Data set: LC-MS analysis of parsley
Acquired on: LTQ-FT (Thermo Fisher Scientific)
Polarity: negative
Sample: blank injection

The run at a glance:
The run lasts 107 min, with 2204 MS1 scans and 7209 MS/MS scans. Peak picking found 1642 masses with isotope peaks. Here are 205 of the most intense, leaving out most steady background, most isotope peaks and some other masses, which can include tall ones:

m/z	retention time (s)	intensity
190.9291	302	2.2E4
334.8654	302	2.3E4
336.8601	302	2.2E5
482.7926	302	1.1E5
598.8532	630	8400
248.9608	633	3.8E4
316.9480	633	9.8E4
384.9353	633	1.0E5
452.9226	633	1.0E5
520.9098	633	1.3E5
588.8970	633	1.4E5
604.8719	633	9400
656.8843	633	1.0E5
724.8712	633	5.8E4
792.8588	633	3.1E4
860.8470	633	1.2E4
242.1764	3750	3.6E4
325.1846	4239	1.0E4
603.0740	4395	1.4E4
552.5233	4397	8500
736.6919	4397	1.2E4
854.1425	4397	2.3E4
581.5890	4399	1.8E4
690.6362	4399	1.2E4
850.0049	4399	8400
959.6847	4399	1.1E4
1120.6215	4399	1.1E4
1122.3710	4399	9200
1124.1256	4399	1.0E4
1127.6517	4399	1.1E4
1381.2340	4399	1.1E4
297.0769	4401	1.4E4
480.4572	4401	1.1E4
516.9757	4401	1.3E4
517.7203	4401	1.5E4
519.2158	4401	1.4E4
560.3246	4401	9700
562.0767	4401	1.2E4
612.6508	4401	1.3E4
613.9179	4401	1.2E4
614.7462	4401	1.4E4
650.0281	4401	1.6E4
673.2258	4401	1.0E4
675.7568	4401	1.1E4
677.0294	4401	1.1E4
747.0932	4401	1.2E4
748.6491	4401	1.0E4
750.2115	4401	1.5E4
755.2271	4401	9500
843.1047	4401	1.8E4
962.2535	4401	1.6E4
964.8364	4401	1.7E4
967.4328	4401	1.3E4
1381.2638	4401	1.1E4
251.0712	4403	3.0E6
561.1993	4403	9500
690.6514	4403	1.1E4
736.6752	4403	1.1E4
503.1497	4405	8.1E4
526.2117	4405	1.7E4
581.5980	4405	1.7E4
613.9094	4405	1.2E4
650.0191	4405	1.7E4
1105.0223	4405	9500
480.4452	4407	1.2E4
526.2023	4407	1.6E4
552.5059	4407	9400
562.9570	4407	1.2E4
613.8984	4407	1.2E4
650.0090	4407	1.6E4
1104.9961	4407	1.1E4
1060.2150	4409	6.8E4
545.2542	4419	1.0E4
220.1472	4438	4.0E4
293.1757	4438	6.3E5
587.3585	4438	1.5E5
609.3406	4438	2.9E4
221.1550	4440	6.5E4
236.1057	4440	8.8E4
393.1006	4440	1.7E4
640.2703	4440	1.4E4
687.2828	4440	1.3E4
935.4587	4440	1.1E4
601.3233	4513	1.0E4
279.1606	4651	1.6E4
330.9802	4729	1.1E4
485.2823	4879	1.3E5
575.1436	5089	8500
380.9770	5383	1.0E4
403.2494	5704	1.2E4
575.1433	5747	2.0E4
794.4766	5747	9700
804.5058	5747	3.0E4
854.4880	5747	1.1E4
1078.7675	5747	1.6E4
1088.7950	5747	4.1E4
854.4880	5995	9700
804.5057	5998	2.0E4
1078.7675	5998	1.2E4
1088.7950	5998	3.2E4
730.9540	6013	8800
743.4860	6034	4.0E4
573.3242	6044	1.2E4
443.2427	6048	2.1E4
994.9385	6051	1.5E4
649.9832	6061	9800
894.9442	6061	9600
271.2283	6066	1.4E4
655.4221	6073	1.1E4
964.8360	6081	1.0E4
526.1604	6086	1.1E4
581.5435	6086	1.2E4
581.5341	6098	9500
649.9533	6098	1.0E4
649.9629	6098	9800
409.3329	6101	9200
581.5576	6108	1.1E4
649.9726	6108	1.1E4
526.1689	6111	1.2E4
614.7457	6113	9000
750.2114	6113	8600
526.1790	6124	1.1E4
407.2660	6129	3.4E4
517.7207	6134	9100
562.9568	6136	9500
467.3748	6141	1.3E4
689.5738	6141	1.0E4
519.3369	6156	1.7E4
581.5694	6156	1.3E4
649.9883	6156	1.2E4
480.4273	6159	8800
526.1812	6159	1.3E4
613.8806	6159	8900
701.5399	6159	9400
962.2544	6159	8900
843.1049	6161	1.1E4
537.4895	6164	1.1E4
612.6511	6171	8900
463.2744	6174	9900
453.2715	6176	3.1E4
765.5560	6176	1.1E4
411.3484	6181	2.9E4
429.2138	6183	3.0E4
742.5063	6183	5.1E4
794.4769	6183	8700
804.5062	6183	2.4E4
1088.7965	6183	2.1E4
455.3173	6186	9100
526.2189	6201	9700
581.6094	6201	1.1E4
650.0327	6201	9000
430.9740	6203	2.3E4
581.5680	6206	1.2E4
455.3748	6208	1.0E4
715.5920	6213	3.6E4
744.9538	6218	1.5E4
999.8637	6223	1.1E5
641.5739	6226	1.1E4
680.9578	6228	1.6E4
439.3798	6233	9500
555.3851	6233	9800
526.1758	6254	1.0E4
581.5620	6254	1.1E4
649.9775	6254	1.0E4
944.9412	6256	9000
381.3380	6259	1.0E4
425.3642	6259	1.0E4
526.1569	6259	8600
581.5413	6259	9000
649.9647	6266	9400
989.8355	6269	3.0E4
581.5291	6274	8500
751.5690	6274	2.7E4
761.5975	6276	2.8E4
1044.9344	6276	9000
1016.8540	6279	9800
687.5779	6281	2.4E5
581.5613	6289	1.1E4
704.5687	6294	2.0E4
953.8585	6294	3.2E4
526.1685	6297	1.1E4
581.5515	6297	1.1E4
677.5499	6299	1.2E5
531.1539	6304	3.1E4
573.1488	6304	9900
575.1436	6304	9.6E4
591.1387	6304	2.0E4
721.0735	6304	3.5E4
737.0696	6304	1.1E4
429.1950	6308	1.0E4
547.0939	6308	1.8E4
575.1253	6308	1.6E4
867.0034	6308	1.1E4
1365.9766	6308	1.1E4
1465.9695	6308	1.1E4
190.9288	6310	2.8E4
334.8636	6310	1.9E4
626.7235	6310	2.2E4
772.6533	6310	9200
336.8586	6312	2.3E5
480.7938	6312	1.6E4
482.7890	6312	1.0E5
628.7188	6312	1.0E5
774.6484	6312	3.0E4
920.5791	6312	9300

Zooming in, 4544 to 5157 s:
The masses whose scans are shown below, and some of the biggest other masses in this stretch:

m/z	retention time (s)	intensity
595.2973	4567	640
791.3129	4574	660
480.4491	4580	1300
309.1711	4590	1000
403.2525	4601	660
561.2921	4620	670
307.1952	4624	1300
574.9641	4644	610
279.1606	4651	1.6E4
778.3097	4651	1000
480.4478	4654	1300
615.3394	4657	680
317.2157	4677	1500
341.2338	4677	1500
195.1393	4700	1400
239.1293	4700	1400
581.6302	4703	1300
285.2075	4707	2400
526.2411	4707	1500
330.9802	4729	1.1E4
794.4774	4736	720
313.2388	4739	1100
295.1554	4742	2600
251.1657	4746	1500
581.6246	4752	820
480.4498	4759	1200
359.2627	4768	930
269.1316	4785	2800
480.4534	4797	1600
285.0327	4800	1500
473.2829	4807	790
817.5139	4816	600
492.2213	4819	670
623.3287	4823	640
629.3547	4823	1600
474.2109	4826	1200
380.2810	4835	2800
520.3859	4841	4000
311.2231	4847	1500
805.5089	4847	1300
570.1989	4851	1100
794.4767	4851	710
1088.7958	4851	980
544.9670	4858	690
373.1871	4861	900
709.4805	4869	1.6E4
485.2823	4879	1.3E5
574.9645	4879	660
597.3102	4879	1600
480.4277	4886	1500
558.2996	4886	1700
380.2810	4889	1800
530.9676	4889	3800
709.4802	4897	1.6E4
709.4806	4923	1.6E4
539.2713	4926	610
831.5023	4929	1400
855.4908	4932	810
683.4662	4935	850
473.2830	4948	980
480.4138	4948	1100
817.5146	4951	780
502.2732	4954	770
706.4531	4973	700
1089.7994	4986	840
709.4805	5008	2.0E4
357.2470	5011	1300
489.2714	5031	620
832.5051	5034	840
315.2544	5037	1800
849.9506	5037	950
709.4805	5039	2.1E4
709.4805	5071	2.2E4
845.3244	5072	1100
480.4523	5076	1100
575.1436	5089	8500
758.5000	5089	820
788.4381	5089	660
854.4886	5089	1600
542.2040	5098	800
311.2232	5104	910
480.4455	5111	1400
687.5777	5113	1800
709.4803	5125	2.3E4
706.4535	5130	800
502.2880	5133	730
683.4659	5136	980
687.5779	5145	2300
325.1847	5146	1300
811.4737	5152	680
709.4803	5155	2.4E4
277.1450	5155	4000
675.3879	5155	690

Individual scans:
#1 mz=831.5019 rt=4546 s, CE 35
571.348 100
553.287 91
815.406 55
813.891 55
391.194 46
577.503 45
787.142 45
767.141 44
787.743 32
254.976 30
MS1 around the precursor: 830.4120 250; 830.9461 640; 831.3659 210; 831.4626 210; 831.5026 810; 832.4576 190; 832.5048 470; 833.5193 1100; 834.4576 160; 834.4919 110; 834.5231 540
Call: A weak lead: PI 34:3, C43H77O13P, [M-H]-. Much of the strong signal is not assigned to this ion. The spectrum may be mixed.

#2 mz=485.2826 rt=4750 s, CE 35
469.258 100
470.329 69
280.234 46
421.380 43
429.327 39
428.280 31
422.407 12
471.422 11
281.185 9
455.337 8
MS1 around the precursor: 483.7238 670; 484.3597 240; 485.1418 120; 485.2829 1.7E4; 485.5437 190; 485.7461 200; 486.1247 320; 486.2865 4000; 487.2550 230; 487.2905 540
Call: Ion formula probably C29H42O4P-. Much of the strong signal is not assigned to this ion.

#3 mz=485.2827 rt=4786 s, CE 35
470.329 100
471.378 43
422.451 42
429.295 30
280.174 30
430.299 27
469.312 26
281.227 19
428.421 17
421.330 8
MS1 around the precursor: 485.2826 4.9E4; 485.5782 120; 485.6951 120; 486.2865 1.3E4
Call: Ion formula probably C29H42O4P-. Much of the strong signal is not assigned to this ion.

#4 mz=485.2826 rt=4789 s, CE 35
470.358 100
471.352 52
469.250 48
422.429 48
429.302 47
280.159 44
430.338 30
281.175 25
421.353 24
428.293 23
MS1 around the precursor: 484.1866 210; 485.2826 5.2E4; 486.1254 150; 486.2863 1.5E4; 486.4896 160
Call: Ion formula probably C29H42O4P-. This scan alone may not settle the call. Much of the strong signal is not assigned to this ion.

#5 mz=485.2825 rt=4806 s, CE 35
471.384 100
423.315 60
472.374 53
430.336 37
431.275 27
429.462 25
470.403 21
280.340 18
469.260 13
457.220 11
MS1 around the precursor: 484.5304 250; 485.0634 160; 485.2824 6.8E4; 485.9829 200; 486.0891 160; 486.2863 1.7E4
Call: Ion formula probably C29H42O4P-. This scan alone may not settle the call. Much of the strong signal is not assigned to this ion.

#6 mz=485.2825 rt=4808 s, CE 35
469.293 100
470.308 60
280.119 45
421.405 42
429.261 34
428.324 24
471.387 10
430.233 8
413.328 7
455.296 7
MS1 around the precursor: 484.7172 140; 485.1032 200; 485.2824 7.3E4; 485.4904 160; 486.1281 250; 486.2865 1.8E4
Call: Ion formula probably C29H42O4P-. This scan alone may not settle the call. Much of the strong signal is not assigned to this ion.

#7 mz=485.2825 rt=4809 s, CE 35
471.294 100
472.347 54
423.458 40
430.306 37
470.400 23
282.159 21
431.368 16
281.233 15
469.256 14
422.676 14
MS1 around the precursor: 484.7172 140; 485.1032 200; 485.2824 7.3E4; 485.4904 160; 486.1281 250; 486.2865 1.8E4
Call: Ion formula probably C29H42O4P-. This scan alone may not settle the call. Much of the strong signal is not assigned to this ion.

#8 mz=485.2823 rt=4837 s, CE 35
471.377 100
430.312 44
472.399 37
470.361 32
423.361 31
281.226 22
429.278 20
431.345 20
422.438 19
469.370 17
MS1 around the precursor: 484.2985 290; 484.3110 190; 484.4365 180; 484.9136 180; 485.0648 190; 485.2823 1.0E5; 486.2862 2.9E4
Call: Ion formula probably C29H42O4P-. Much of the strong signal is not assigned to this ion.

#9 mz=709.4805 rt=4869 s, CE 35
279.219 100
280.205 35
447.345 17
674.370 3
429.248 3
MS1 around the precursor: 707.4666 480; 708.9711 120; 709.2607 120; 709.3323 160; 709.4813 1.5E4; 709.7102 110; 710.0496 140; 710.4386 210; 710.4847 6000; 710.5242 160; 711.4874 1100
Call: Tentative formulas, best first: C42H65N2O7-, score 0.12.

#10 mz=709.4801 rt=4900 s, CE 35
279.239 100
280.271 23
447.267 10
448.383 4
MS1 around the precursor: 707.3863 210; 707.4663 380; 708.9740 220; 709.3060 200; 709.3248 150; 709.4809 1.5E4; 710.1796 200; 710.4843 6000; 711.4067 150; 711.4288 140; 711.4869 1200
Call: Tentative formulas, best first: C34H71N4O7P2-, score 0.20.

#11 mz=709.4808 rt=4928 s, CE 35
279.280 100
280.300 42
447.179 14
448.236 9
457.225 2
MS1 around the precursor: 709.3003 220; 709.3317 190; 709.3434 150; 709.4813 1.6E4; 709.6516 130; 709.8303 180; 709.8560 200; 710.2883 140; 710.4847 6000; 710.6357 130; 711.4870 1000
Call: Tentative formulas, best first: C42H65N2O7-, score 0.14.

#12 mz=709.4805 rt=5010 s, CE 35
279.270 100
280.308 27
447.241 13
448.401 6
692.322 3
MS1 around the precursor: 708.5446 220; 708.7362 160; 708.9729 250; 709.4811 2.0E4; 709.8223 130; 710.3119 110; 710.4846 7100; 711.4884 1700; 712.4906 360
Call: Tentative formulas, best first: C42H65N2O7-, score 0.09.

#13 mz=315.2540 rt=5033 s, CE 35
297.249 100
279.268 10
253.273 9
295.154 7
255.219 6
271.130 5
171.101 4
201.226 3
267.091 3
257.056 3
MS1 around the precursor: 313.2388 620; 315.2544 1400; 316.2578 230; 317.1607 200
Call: C18H35O4-; most likely C18H36O4 as [M-H]-. No structure assigned. Much of the strong signal is not assigned to this ion.

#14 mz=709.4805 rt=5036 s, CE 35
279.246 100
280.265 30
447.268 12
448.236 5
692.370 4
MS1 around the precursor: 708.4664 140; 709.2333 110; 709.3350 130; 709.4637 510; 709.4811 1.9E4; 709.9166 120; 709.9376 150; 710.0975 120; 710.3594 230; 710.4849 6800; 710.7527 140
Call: Ion formula probably C40H70O8P-. This scan alone may not settle the call.
Chance of each structure for C40H71O8P [M-H]-:
CCCCC=CCC=CCCCCCCCC(=O)OCC(COP(=O)(O)OCC)OC(=O)CCCCCCCC=CCC=CCCCCC 0.06
CCCCCC=CCC=CCCCCCCCC(=O)OCC(COP(=O)(O)OC)OC(=O)CCCCCCCC=CCC=CCCCCC 0.04
other 0.90
Peak assignments:
447.268 C26H40O4P-

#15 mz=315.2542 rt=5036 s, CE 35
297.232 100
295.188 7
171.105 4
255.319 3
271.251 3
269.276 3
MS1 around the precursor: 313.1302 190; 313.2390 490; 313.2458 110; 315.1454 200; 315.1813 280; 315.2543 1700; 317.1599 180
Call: Ion formula probably C18H35O4-. Much of the strong signal is not assigned to this ion.

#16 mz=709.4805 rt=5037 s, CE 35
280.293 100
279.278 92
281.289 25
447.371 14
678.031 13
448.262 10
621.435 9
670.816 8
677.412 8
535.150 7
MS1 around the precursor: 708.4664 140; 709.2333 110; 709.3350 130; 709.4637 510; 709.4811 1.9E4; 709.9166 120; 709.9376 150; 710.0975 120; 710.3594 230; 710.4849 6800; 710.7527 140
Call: Ion formula probably C40H70O8P-. This scan alone may not settle the call. Much of the strong signal is not assigned to this ion.

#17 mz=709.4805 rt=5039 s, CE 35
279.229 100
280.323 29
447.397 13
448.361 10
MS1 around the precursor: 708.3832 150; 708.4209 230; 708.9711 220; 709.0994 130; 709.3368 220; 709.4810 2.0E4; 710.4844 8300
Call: Ion formula probably C40H70O8P-. Much of the strong signal is not assigned to this ion.

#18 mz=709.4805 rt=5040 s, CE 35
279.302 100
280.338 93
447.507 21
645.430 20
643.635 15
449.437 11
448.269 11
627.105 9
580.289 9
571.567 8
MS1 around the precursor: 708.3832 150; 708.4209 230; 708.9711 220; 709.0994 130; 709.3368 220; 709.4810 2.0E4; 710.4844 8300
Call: Ion formula probably C40H70O8P-. This scan alone may not settle the call. Much of the strong signal is not assigned to this ion.

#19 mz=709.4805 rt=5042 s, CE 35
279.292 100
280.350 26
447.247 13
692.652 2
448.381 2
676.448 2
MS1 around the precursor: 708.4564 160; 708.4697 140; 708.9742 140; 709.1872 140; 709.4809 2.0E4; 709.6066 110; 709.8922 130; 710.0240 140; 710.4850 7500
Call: Ion formula probably C40H70O8P-. This scan alone may not settle the call. Much of the strong signal is not assigned to this ion.

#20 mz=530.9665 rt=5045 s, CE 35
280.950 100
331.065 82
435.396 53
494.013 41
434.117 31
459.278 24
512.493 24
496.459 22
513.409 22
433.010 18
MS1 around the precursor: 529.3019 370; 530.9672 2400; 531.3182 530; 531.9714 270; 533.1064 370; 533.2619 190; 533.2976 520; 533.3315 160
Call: Ion formula probably C14H12O20P-. Much of the strong signal is not assigned to this ion.

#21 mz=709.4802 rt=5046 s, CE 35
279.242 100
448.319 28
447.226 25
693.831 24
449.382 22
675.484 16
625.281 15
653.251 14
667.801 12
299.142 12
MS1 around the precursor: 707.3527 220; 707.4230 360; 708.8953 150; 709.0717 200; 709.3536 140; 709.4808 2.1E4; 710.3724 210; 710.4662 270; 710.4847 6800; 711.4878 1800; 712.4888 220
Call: Ion formula probably C40H70O8P-. This scan alone may not settle the call. Much of the strong signal is not assigned to this ion.

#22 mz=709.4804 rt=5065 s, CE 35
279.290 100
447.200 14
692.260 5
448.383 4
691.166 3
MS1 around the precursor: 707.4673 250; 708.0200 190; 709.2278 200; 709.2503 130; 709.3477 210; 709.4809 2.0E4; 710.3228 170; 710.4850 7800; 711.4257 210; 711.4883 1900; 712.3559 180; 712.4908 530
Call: The ion is C40H70O8P-. This scan alone may not settle the call. Much of the strong signal is not assigned to this ion.

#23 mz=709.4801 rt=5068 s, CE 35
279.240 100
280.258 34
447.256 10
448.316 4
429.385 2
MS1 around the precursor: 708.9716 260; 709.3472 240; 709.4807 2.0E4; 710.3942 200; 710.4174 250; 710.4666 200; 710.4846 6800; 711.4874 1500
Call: The ion is C40H70O8P-. This scan alone may not settle the call. Much of the strong signal is not assigned to this ion.

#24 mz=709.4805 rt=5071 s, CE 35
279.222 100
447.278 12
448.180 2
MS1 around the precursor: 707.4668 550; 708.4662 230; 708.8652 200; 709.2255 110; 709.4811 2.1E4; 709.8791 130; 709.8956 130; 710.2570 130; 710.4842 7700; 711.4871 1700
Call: The ion is C40H70O8P-. This scan alone may not settle the call. Much of the strong signal is not assigned to this ion.

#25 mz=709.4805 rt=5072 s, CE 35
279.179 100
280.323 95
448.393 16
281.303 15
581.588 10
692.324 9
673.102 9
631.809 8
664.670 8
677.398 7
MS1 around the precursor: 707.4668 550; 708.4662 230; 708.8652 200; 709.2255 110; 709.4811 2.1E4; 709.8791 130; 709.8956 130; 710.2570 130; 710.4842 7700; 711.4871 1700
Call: The ion is C40H70O8P-. This scan alone may not settle the call.

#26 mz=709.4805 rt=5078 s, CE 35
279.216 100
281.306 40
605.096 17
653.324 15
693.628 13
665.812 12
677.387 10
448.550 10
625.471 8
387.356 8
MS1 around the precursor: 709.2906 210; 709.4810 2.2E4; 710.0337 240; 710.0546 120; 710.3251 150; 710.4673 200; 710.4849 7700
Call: The ion is C40H70O8P-. This scan alone may not settle the call. Much of the strong signal is not assigned to this ion.

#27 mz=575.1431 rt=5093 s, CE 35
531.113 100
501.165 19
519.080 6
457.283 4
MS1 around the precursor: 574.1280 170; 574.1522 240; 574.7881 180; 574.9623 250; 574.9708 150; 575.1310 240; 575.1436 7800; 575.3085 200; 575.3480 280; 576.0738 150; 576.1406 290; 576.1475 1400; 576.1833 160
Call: Tentative formulas, best first: C35H22F3N2OS-, score 0.24.

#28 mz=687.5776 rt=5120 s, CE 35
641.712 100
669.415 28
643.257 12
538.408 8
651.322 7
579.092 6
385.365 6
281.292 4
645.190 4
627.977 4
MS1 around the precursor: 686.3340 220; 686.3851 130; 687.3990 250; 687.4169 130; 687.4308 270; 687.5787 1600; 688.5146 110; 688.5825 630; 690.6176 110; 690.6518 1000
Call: Ion formula probably C40H79O8-. Much of the strong signal is not assigned to this ion.

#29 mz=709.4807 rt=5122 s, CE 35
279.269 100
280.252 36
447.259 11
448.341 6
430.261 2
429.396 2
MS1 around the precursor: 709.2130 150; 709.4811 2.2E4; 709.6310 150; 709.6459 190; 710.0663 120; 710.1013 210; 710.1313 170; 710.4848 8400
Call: C40H70O8P-; most likely C40H71O8P as [M-H]-. No structure assigned. This scan alone may not settle the call.
Chance of each structure for C40H71O8P [M-H]-:
CCCCC=CCC=CCCCCCCCC(=O)OCC(COP(=O)(O)OCC)OC(=O)CCCCCCCC=CCC=CCCCCC 0.19
CCCCCC=CCC=CCCCCCCCC(=O)OCC(COP(=O)(O)OC)OC(=O)CCCCCCCC=CCC=CCCCCC 0.09
other 0.72
Peak assignments:
279.269 C19H35O-

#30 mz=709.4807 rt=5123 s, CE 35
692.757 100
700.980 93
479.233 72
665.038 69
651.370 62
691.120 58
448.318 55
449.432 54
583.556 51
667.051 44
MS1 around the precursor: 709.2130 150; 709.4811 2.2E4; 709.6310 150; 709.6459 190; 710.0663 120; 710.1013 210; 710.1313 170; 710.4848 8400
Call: Ion formula probably C40H70O8P-. This scan alone may not settle the call. Much of the strong signal is not assigned to this ion.

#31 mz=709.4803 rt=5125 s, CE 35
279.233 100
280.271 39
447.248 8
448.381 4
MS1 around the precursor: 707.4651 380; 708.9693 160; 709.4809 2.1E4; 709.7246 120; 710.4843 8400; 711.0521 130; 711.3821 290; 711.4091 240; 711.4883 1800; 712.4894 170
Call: Likely CCCCCC=CCC=CCCCCCCCC(=O)OCC(COP(=O)(O)OC)OC(=O)CCCCCCCC=CCC=CCCCCC or a close isomer (C40H71O8P, [M-H]-). Class: Glycerophospholipids.
Peak assignments:
279.233 C18H31O2-

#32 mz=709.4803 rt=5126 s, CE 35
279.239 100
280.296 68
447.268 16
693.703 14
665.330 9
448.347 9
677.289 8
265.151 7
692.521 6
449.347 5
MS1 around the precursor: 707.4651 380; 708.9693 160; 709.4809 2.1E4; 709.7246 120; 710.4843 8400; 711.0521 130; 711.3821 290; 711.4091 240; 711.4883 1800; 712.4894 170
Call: Ion formula probably C40H70O8P-. Much of the strong signal is not assigned to this ion.

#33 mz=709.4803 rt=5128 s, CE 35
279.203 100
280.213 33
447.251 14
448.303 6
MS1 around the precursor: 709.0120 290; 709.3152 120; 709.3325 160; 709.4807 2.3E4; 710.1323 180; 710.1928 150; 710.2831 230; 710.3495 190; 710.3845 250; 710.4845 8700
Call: Ion formula probably C40H70O8P-. This scan alone may not settle the call. Much of the strong signal is not assigned to this ion.

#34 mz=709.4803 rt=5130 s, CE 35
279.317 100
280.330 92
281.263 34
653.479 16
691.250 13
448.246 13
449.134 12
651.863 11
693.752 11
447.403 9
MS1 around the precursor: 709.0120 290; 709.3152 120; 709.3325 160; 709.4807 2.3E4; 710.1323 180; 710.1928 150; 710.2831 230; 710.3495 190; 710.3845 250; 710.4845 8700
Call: Ion formula probably C40H70O8P-. This scan alone may not settle the call. Much of the strong signal is not assigned to this ion.

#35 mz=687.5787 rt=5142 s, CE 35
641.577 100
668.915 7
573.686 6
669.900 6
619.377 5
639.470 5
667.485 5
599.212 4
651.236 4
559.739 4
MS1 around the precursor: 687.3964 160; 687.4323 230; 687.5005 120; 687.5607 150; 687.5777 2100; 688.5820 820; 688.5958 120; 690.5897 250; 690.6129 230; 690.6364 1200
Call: Tentative formulas, best first: C39H80N2O5P-, score 0.09.

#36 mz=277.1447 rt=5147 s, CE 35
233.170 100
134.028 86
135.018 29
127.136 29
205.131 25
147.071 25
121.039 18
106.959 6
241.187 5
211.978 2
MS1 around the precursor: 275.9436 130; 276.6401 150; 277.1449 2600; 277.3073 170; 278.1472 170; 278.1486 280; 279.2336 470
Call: Ion formula probably C16H21O4-. This scan alone may not settle the call. Much of the strong signal is not assigned to this ion.

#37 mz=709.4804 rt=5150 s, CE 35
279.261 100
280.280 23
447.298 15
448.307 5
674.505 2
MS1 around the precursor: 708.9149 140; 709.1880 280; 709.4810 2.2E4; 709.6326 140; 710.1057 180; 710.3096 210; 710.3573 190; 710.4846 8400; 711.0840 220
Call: Ion formula probably C40H70O8P-. This scan alone may not settle the call. Much of the strong signal is not assigned to this ion.

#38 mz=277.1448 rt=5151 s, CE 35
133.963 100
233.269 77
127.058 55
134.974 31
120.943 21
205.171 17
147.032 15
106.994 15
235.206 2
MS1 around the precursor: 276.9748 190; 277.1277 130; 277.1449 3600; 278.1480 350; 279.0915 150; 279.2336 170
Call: Ion formula probably C16H21O4-. This scan alone may not settle the call. Much of the strong signal is not assigned to this ion.

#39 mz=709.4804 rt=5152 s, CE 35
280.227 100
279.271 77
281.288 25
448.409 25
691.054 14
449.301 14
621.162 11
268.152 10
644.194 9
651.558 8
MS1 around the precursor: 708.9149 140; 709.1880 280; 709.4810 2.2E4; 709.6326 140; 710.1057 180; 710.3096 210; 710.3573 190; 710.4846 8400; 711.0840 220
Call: Ion formula probably C40H70O8P-. This scan alone may not settle the call. Much of the strong signal is not assigned to this ion.

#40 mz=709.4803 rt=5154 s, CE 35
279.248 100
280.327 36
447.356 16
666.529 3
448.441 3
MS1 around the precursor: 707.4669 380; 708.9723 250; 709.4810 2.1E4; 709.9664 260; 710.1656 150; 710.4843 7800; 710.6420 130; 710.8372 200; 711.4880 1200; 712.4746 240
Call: Ion formula probably C40H70O8P-. This scan alone may not settle the call.

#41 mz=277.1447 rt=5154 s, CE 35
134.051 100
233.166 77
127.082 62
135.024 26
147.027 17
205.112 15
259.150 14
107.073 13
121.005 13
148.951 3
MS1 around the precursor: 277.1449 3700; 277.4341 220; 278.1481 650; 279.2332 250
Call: Ion formula probably C16H21O4-. Much of the strong signal is not assigned to this ion.

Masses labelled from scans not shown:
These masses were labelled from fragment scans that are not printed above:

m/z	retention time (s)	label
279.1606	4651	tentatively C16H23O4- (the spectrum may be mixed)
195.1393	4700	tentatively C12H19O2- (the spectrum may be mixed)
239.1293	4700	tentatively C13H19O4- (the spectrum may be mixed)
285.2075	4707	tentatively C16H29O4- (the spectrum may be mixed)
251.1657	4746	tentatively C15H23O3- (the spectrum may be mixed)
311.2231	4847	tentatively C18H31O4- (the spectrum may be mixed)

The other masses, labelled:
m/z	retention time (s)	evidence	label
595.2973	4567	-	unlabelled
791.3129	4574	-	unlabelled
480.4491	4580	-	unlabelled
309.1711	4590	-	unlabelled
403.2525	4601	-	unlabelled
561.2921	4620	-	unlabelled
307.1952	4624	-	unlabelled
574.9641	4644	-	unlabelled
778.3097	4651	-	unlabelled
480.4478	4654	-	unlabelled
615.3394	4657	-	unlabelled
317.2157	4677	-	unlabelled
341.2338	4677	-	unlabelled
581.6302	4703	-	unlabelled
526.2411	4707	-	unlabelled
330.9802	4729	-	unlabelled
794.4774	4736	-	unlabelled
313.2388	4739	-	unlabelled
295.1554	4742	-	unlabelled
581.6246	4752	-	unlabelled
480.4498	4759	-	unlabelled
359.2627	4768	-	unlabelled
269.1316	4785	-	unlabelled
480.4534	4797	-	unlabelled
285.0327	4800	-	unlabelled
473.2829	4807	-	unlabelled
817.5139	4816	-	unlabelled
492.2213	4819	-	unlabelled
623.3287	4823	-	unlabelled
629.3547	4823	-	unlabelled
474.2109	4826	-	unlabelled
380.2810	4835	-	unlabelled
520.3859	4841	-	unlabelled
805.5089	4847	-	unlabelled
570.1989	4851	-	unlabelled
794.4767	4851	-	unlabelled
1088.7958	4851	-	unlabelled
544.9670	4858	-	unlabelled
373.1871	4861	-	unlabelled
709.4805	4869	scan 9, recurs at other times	unlabelled (perhaps background, or a peak's tail)
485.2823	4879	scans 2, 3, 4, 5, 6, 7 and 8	tentatively C29H42O4P- (the spectrum may be mixed)
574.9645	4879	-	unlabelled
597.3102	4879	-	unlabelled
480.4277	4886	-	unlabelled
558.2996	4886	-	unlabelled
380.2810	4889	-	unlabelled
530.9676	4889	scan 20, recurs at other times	tentatively C14H12O20P- (the spectrum may be mixed) (perhaps background, or a peak's tail)
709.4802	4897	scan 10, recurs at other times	unlabelled (perhaps background, or a peak's tail)
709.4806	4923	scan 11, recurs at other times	unlabelled (perhaps background, or a peak's tail)
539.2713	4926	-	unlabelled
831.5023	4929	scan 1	tentatively PI 34:3, C43H77O13P [M-H]- (the spectrum may be mixed)
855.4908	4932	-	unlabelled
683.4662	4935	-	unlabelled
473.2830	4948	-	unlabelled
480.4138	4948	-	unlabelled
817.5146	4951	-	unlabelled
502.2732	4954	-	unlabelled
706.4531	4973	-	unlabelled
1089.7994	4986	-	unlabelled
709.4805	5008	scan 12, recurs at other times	unlabelled (perhaps background, or a peak's tail)
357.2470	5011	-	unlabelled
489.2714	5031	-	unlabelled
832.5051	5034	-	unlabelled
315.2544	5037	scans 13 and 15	probably C18H36O4 [M-H]- (the spectrum may be mixed)
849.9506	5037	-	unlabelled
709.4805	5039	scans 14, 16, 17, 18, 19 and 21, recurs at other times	tentatively C40H70O8P- (perhaps background, or a peak's tail)
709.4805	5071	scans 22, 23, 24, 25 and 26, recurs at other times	probably C40H70O8P- (the spectrum may be mixed) (perhaps background, or a peak's tail)
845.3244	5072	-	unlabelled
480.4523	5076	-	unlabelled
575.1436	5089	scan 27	unlabelled
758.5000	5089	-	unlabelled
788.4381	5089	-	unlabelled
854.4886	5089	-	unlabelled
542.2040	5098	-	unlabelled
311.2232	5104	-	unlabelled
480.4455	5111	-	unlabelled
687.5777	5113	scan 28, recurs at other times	tentatively C40H79O8- (the spectrum may be mixed) (perhaps background, or a peak's tail)
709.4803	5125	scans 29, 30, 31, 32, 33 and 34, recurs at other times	likely CCCCCC=CCC=CCCCCCCCC(=O)OCC(COP(=O)(O)OC)OC(=O)CCCCCCCC=CCC=CCCCCC or an isomer, C40H71O8P [M-H]- (perhaps background, or a peak's tail)
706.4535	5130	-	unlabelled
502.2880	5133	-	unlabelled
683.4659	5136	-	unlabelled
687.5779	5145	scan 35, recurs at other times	unlabelled (perhaps background, or a peak's tail)
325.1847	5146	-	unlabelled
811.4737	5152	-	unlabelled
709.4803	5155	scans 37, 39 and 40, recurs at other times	tentatively C40H70O8P- (the spectrum may be mixed) (perhaps background, or a peak's tail)
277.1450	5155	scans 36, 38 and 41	tentatively C16H21O4- (the spectrum may be mixed)
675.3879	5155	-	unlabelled